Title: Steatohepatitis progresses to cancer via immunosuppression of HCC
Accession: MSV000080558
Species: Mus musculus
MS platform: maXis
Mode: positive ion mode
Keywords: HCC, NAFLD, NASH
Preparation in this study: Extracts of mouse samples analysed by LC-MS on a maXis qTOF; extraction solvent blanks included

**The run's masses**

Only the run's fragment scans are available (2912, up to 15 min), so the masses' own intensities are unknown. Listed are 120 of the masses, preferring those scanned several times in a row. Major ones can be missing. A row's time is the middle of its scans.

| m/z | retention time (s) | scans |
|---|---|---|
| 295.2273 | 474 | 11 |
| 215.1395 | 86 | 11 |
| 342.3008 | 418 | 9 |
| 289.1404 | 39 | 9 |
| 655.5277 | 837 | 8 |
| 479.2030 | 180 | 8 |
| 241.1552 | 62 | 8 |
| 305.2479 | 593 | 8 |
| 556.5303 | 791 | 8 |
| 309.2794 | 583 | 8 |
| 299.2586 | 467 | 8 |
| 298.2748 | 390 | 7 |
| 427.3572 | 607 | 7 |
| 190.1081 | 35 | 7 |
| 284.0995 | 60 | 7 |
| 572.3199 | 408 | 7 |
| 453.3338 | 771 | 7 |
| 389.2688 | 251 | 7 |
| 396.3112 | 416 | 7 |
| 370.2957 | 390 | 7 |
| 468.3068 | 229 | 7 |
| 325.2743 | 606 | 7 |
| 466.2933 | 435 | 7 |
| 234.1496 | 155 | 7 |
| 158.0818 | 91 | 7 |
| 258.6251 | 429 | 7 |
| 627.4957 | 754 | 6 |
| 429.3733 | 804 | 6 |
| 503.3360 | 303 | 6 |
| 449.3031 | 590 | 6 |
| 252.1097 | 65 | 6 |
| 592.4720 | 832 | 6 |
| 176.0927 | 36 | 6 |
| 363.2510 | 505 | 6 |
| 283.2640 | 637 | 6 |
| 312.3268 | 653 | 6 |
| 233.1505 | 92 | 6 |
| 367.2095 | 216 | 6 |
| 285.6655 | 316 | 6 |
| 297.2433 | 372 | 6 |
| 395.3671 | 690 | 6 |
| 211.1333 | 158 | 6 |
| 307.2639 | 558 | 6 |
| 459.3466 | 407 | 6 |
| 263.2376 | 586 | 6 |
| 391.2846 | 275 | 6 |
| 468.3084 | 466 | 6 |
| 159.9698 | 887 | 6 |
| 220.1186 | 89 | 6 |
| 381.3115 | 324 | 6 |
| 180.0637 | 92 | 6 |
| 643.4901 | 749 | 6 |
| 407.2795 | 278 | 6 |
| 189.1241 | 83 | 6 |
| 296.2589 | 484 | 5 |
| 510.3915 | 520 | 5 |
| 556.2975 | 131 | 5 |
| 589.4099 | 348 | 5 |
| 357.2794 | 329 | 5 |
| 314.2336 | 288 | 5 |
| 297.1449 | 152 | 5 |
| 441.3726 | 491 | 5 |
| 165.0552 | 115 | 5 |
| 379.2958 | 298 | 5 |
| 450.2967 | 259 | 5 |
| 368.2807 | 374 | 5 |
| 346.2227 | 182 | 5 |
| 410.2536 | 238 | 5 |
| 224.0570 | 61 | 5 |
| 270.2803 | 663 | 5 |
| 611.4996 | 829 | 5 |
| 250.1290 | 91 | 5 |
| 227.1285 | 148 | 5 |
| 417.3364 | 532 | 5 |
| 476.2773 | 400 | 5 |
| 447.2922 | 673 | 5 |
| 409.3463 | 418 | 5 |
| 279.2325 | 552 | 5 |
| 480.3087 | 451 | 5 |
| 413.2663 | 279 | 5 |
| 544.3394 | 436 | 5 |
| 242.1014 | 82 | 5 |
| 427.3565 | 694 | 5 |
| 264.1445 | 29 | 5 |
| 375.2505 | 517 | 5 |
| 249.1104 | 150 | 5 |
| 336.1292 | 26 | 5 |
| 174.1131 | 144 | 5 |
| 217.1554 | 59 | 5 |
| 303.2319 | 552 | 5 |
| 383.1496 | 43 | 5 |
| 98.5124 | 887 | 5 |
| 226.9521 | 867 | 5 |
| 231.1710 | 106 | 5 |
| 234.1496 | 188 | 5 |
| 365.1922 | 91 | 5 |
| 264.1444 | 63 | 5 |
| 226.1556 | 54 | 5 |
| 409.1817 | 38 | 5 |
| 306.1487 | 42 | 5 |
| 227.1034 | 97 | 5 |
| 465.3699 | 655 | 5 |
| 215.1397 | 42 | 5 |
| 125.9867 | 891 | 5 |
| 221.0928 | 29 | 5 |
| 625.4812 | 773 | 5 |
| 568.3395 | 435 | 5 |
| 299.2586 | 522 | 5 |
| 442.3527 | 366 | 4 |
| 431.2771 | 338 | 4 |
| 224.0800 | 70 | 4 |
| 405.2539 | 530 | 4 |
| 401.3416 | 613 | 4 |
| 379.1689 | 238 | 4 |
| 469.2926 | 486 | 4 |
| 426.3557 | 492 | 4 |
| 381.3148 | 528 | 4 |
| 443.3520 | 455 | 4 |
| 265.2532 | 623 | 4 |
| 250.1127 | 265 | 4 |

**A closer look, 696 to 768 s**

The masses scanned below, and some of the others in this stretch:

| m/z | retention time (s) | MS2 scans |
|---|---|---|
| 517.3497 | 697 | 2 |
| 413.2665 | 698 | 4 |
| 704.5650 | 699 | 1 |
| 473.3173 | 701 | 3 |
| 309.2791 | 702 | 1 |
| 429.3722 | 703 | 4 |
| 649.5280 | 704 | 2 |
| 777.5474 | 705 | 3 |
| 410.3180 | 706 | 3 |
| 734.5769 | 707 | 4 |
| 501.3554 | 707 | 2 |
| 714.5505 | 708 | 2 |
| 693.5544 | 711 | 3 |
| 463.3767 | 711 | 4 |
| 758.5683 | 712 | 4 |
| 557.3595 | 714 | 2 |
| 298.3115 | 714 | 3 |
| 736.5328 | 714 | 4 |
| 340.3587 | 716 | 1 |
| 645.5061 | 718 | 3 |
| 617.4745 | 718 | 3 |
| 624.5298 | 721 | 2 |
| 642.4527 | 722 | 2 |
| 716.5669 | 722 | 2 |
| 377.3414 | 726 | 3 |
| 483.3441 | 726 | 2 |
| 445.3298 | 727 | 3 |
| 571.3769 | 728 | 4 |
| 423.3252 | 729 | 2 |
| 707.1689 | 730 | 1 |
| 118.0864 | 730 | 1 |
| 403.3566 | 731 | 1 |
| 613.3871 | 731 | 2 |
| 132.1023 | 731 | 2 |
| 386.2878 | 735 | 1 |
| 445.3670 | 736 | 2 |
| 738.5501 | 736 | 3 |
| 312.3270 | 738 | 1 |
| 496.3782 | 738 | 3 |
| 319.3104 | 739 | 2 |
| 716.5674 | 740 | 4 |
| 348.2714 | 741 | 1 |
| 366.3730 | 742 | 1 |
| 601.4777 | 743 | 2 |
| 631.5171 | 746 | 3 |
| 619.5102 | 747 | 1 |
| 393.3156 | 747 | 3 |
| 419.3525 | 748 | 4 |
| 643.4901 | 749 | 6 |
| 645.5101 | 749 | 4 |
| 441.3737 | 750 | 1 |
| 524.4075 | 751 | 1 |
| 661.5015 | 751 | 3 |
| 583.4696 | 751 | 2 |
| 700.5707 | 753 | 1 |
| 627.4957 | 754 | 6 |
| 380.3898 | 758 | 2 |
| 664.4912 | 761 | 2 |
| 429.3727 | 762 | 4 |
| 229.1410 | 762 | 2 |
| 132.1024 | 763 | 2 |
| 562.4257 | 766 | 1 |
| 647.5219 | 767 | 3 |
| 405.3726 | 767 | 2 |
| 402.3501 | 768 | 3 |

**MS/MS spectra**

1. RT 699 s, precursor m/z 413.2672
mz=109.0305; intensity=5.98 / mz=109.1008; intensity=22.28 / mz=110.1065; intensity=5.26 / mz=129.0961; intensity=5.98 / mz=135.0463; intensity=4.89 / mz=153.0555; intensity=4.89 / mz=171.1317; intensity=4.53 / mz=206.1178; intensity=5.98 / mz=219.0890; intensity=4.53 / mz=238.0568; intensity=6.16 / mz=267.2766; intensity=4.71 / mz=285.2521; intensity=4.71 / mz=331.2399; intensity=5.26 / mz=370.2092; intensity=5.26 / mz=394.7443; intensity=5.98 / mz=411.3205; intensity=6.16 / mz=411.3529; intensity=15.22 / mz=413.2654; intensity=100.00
Tentative composition C24H38NaO4+. This scan alone may not settle the call.

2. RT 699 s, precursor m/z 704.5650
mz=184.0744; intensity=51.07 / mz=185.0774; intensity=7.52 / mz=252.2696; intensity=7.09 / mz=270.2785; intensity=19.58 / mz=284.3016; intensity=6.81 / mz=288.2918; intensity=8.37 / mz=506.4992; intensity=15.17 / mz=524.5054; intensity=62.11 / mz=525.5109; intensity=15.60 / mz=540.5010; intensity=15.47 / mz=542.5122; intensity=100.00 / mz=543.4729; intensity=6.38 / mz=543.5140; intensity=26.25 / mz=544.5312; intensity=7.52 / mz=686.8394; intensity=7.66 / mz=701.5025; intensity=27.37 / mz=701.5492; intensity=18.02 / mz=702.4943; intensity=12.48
Tentative formulas, best first: C39H78NO9+ 0.42. Neutral losses: C6H10O5 to 542.5122, C6H12O6 to 524.5054.

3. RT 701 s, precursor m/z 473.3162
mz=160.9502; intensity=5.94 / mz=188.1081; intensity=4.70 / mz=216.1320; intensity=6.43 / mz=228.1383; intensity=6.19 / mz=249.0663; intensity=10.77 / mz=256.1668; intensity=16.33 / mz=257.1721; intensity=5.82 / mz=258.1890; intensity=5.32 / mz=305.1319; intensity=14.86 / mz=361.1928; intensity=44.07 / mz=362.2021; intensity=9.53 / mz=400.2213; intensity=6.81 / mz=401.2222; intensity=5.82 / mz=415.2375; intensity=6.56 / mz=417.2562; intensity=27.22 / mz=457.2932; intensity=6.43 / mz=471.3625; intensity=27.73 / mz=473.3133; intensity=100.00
Neutral losses: C4H8 to 417.2562.

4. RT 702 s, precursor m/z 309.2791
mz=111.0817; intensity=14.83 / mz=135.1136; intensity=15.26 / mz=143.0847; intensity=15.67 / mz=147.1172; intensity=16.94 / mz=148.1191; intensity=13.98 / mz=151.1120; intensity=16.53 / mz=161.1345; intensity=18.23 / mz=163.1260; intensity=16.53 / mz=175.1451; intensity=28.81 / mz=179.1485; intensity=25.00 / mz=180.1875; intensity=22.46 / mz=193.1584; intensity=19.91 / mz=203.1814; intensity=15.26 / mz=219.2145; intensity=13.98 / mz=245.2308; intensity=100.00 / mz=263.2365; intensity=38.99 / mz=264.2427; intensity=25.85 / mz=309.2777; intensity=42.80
The ion is C20H37O2+. Much of the strong signal is not assigned to this ion.

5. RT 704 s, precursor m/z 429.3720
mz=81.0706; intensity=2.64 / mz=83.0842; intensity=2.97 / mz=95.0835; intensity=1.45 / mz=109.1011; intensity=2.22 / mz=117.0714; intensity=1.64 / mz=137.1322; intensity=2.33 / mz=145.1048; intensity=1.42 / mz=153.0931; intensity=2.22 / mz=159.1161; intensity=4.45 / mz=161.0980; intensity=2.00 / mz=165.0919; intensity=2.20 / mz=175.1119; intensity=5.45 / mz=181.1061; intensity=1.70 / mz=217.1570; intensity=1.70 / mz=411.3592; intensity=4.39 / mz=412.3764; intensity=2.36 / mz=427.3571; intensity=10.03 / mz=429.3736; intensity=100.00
C29H49O2+; most likely C29H48O2 as [M+H]+. No structure assigned.

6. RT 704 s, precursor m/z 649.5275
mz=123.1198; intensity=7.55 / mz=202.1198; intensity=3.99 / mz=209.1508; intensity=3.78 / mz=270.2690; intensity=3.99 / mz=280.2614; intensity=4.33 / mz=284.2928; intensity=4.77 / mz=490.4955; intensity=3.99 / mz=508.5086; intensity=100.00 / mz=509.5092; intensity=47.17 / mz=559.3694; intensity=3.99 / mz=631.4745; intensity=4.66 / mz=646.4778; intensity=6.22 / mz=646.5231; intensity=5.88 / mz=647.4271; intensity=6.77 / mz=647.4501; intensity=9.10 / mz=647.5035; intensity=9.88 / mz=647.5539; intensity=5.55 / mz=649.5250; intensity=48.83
Likely the lipid PE-Cer 33:0;O2 (C35H73N2O6P, [M+H]+). (p = 0.75).
Annotated peaks:
649.5250 precursor
508.5086 C33H66NO2+

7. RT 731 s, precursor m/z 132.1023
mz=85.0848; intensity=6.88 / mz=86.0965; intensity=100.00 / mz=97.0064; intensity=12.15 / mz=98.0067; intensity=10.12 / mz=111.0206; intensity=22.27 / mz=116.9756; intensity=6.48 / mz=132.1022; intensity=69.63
Tentatively Leucine, CC(C)CC(N)C(=O)O or a related isomer (C6H13NO2, [M+H]+). (p = 0.57). Likely class: Carboxylic acids and derivatives. This scan alone may not settle the call.
Annotated peaks:
132.1022 precursor
86.0965 C5H12N+ loss of CH2O2

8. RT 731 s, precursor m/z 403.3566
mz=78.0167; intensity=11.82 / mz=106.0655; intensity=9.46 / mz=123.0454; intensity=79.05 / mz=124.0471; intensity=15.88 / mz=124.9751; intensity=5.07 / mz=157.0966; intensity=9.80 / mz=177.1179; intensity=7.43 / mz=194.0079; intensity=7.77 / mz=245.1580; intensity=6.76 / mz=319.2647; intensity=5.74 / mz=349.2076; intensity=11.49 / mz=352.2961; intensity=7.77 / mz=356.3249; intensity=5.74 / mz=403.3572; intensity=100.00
Tentative composition C27H47O2+. (p = 0.64).
Ranked candidates for C27H46O2 [M+H]+:
icosyl benzoate, CCCCCCCCCCCCCCCCCCCCOC(=O)c1ccccc1 26%
2-octyldodecyl benzoate, CCCCCCCCCCC(CCCCCCCC)COC(=O)c1ccccc1 3%
not listed 71%
Annotated peaks:
403.3572 precursor
319.2647 C21H35O2+ loss of C6H12
123.0454 C7H7O2+

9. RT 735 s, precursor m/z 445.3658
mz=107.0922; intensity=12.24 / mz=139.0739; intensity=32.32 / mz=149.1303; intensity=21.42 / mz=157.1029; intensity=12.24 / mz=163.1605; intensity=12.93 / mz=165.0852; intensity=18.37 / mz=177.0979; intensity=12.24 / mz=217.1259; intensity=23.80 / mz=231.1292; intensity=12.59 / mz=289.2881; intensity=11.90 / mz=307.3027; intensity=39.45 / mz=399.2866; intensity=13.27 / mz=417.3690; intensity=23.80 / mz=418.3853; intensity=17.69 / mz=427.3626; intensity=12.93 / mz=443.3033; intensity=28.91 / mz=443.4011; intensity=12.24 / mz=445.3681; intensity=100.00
Tentative composition C29H49O3+. This scan alone may not settle the call.

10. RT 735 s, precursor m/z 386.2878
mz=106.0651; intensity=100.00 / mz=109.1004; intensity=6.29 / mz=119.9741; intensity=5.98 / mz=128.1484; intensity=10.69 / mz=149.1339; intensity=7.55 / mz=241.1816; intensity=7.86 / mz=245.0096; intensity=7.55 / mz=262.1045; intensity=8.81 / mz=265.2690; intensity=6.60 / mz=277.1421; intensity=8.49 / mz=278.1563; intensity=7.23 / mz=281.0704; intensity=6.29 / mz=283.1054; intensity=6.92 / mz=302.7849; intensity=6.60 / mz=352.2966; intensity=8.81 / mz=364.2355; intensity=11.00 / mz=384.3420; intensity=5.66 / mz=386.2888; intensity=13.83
Fragments with one fitting formula: 149.1339 C11H17+, 106.0651 C7H8N+.

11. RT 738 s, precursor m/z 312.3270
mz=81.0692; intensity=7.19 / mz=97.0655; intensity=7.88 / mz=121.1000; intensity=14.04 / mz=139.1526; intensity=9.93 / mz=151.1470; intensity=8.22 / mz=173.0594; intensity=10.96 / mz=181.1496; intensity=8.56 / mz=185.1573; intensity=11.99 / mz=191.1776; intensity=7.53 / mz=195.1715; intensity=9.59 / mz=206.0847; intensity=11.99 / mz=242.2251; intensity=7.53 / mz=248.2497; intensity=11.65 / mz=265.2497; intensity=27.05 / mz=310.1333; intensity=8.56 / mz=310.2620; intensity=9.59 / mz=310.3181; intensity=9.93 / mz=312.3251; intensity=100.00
Tentative composition C20H42NO+. This scan alone may not settle the call.

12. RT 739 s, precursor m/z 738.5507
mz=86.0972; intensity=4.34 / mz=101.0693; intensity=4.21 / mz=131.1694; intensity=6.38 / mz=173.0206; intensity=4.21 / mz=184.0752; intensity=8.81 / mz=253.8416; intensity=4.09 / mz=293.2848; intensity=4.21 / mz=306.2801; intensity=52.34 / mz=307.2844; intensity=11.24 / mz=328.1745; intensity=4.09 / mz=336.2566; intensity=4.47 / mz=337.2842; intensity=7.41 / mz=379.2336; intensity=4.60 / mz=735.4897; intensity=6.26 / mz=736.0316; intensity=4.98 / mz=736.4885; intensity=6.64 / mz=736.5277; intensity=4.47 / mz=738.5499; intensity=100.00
Likely the lipid HexCer 34:1;O3 (C40H77NO9, [M+Na]+). This ion alone may not settle the call. (p = 0.76).
Annotated peaks:
738.5499 precursor
379.2336 C18H35O8+
306.2801 C20H36NO+
293.2848 C20H37O+
184.0752 C12H10NO+
86.0972 C5H12N+

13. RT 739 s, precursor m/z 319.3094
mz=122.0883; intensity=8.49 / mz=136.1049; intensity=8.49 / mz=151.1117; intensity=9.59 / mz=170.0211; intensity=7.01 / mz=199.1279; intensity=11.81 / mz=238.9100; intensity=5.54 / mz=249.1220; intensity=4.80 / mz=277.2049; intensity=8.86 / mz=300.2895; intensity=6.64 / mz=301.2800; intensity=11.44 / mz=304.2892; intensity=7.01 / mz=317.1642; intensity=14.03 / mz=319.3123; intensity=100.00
Tentative composition C21H39N2+. This scan alone may not settle the call.

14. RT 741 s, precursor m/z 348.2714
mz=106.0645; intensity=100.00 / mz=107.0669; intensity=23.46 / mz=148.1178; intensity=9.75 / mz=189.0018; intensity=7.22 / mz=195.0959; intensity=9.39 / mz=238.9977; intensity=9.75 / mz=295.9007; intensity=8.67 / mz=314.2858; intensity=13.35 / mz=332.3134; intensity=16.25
Tentative formulas, best first: C25H34N+ 0.09. Neutral losses: H2S to 314.2858.

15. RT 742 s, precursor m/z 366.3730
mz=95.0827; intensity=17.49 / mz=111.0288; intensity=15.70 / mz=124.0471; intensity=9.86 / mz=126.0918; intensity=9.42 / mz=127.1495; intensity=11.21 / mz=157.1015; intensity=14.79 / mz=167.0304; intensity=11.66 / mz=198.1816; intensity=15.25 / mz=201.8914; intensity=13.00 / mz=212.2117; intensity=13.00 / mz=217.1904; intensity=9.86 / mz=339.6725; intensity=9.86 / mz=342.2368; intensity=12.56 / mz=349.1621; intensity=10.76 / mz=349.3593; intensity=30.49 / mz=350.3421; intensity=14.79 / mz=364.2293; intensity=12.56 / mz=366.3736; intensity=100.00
The ion is C24H48NO+. This scan alone may not settle the call.

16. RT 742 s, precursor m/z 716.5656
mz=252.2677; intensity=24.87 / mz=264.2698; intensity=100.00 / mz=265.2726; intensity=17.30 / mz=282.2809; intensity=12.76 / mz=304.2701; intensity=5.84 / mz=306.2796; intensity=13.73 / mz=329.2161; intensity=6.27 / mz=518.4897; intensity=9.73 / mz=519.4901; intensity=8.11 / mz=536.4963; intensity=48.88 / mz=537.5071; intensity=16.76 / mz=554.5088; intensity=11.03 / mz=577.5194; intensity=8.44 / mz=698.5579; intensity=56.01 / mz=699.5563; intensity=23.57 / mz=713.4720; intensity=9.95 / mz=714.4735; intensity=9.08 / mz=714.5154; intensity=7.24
Comes out with scan 12, and the two masses fit one molecule, C40H77NO9, as [M+Na]+ there and [M+H]+ here. So this ion is probably C40H78NO9+.
Annotated peaks:
698.5579 C40H76NO8+ loss of H2O
577.5194 C37H69O4+
554.5088 C38H66O2+•
537.5071 C38H65O+
536.4963 C38H64O+•
519.4901 C38H63+
306.2796 C20H36NO+
282.2809 C18H36NO+
264.2698 C18H34N+
252.2677 C17H34N+

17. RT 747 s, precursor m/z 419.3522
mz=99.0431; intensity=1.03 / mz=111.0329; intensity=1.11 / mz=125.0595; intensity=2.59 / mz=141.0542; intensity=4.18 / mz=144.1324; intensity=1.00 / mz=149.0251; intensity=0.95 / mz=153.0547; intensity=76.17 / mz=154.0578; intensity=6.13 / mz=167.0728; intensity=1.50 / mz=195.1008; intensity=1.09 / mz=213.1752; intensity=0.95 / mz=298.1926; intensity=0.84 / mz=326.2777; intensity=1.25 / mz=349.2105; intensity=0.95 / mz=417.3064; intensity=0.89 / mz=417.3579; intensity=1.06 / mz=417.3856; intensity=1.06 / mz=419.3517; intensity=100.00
Tentative composition C27H47O3+. This scan alone may not settle the call. (p = 0.69).
Annotated peaks:
419.3517 precursor
153.0547 C8H9O3+
141.0542 C7H9O3+

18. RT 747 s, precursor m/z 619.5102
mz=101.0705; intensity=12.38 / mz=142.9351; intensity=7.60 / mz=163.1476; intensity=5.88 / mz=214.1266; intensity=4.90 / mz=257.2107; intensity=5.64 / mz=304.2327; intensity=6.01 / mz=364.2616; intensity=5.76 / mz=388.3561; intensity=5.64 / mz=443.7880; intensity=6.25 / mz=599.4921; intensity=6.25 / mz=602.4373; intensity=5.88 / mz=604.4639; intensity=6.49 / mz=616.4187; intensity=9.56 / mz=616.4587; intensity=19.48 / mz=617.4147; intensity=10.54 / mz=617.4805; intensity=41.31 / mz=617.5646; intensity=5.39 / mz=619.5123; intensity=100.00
Fragments with one fitting formula: 101.0705 C4H9N2O+.

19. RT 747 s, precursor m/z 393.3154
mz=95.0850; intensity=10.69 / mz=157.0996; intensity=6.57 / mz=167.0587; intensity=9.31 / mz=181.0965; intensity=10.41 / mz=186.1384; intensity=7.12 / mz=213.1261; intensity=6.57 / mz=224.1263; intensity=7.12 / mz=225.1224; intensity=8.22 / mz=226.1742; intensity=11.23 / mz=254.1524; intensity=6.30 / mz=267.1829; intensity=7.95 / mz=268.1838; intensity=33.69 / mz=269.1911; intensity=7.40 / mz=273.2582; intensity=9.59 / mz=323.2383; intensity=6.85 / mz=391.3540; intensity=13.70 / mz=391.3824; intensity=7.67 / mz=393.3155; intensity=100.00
Tentative composition C28H41O+. This scan alone may not settle the call.

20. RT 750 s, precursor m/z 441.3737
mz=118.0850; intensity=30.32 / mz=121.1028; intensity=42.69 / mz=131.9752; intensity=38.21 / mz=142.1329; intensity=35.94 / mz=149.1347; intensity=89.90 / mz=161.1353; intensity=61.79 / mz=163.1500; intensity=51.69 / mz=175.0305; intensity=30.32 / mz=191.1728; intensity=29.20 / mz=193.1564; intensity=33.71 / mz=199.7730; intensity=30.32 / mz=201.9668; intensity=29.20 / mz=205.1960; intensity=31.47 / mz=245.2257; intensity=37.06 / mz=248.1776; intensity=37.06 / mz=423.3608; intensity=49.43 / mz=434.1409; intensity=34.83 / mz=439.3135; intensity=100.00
Fragments with one fitting formula: 142.1329 C7H16N3+.

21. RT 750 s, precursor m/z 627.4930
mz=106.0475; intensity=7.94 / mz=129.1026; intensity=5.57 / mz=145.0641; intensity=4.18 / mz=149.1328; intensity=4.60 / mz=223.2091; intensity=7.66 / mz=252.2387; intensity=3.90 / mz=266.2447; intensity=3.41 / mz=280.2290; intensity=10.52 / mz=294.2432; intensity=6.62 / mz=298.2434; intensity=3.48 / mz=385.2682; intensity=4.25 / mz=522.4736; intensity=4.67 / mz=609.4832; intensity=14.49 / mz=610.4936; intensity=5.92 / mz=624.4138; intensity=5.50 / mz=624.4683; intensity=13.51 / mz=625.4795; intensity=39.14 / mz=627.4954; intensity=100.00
Neutral losses: H2O to 609.4832. Fragments with one fitting formula: 149.1328 C11H17+.

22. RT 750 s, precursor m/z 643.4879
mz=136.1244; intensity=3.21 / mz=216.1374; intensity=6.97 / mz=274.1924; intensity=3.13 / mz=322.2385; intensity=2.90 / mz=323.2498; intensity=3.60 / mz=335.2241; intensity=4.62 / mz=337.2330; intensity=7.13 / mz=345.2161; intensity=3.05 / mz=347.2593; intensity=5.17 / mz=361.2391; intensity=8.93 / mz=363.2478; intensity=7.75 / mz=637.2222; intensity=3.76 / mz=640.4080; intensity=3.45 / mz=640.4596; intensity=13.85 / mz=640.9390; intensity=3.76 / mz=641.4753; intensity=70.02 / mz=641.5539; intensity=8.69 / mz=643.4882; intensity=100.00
Tentative composition C38H68NaO6+. This scan alone may not settle the call.

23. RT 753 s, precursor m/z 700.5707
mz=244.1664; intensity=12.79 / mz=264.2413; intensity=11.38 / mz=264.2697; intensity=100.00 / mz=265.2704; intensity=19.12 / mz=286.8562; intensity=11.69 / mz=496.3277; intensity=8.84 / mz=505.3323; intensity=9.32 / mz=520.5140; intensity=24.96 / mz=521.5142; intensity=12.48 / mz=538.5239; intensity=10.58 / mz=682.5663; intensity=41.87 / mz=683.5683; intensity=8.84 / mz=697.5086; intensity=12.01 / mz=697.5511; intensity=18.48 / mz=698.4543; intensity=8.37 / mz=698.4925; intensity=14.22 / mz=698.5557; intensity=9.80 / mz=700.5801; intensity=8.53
The fragments point to hexosylceramide: HexCer 18:1;O2/16:0, C40H77NO8, [M+H]+.
Annotated peaks:
700.5801 precursor
682.5663 C40H76NO7+ loss of H2O
538.5239 C34H68NO3+
264.2697 C18H34N+

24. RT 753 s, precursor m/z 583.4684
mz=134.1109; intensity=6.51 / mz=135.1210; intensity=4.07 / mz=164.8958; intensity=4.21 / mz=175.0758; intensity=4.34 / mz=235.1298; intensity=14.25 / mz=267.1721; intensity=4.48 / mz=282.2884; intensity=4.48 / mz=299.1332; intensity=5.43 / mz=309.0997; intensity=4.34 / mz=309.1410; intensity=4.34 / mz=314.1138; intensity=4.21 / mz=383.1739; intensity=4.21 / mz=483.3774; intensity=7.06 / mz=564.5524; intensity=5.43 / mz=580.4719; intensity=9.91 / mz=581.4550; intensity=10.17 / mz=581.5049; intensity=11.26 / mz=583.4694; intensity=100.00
Unassigned.

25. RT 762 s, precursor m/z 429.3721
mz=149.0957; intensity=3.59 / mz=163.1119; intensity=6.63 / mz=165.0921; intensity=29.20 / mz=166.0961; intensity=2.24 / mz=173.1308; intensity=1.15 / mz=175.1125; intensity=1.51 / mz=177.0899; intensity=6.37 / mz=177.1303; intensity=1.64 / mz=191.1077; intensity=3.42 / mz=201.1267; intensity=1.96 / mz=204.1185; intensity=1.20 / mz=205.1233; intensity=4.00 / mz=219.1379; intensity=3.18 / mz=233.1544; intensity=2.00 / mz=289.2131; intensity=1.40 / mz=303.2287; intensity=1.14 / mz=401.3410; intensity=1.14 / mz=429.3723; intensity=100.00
C29H49O2+; most likely C29H48O2 as [M+H]+. No structure assigned. (p = 0.71). Likely class: Prenol lipids.
Annotated peaks:
429.3723 precursor
233.1544 C15H21O2+
219.1379 C14H19O2+
205.1233 C13H17O2+
201.1267 C14H17O+
191.1077 C12H15O2+
177.0899 C11H13O2+
175.1125 C12H15O+
165.0921 C10H13O2+
163.1119 C11H15O+
149.0957 C10H13O+

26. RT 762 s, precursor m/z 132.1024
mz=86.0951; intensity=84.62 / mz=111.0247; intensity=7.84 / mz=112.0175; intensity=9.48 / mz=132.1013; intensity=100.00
Tentative composition C6H14NO2+. This scan alone may not settle the call.

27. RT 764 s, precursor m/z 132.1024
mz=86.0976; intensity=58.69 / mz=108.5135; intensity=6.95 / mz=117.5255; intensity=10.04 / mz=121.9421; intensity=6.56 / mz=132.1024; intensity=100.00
Tentatively Leucine, CC(C)CC(N)C(=O)O or a related isomer (C6H13NO2, [M+H]+). (p = 0.54). Likely class: Carboxylic acids and derivatives. This scan alone may not settle the call.
Annotated peaks:
132.1024 precursor
86.0976 C5H12N+ loss of CH2O2

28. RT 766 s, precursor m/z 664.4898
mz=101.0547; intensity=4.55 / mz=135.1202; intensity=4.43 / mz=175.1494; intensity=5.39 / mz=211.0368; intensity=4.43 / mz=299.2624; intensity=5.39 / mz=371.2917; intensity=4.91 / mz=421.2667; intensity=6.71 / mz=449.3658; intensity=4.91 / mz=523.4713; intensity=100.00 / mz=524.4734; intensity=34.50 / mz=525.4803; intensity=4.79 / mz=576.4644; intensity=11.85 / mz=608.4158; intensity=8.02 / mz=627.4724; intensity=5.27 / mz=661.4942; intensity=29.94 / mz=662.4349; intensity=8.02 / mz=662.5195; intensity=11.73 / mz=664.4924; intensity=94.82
Level 3: PE 30:0 | C35H70NO8P | [M+H]+.
Annotated peaks:
664.4924 precursor
576.4644 C35H62NO5+
523.4713 C33H63O4+
211.0368 C6H12O6P+
175.1494 C13H19+

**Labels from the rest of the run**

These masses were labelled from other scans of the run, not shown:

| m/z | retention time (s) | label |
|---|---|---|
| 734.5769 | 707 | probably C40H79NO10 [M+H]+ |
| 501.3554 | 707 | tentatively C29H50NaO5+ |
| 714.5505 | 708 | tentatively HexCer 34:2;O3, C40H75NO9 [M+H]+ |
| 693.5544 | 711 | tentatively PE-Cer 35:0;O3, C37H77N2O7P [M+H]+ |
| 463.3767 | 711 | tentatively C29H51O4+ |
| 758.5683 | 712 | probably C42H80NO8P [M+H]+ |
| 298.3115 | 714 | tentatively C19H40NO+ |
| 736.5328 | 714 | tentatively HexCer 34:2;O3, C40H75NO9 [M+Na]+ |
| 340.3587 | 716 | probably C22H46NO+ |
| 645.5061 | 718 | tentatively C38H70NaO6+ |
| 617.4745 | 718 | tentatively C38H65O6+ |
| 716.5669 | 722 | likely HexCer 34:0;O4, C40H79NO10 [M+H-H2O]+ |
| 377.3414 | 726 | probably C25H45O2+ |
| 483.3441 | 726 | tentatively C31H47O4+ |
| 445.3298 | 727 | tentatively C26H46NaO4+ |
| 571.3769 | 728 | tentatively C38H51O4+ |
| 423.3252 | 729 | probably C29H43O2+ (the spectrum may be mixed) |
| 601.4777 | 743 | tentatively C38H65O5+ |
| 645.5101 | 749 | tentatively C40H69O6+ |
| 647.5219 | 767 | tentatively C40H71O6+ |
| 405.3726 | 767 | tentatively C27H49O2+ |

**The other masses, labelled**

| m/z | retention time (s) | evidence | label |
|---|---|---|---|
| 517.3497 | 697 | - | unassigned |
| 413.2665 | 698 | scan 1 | tentatively C24H38NaO4+ |
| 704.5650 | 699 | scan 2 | unassigned |
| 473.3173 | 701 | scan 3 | unassigned |
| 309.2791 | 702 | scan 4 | probably C20H37O2+ (the spectrum may be mixed) |
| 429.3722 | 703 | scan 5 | probably C29H48O2 [M+H]+ |
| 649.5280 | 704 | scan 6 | likely PE-Cer 33:0;O2, C35H73N2O6P [M+H]+ |
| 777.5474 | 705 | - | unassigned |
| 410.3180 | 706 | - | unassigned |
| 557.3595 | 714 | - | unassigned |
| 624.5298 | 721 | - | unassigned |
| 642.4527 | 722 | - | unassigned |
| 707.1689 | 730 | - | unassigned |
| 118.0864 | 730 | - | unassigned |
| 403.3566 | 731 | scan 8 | tentatively C27H47O2+ |
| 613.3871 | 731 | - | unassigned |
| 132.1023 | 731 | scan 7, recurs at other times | tentatively Leucine or an isomer, C6H13NO2 [M+H]+ (perhaps background, or a peak's tail) |
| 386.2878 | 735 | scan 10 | unassigned |
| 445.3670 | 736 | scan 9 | tentatively C29H49O3+ |
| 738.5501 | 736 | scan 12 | likely HexCer 34:1;O3, C40H77NO9 [M+Na]+ |
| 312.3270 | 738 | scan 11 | tentatively C20H42NO+ |
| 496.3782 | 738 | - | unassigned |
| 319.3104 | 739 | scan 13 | tentatively C21H39N2+ |
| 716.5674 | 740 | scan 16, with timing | probably [M+H]+ of the molecule that gives 738.5501 (likely HexCer 34:1;O3) |
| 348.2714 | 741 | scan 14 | unassigned |
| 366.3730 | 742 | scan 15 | probably C24H48NO+ |
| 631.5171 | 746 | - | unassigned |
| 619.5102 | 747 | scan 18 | unassigned |
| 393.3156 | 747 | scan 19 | tentatively C28H41O+ |
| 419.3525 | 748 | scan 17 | tentatively C27H47O3+ |
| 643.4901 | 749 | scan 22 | tentatively C38H68NaO6+ |
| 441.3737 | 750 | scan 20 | unassigned |
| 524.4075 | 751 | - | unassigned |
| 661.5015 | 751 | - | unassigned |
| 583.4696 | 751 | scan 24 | unassigned |
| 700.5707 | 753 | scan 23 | HexCer 18:1;O2/16:0, C40H77NO8 [M+H]+ |
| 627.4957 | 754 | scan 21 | unassigned |
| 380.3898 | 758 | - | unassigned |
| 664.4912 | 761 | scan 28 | PE 30:0, C35H70NO8P [M+H]+ |
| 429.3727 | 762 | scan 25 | probably C29H48O2 [M+H]+ |
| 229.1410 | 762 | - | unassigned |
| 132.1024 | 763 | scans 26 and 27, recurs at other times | tentatively Leucine or an isomer, C6H13NO2 [M+H]+ (perhaps background, or a peak's tail) |
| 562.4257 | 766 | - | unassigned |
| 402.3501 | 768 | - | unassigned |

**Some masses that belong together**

- At 736 s, 2 masses probably come from one molecule, likely HexCer 34:1;O3 (C40H77NO9): 738.5501 [M+Na]+ and 716.5674 [M+H]+.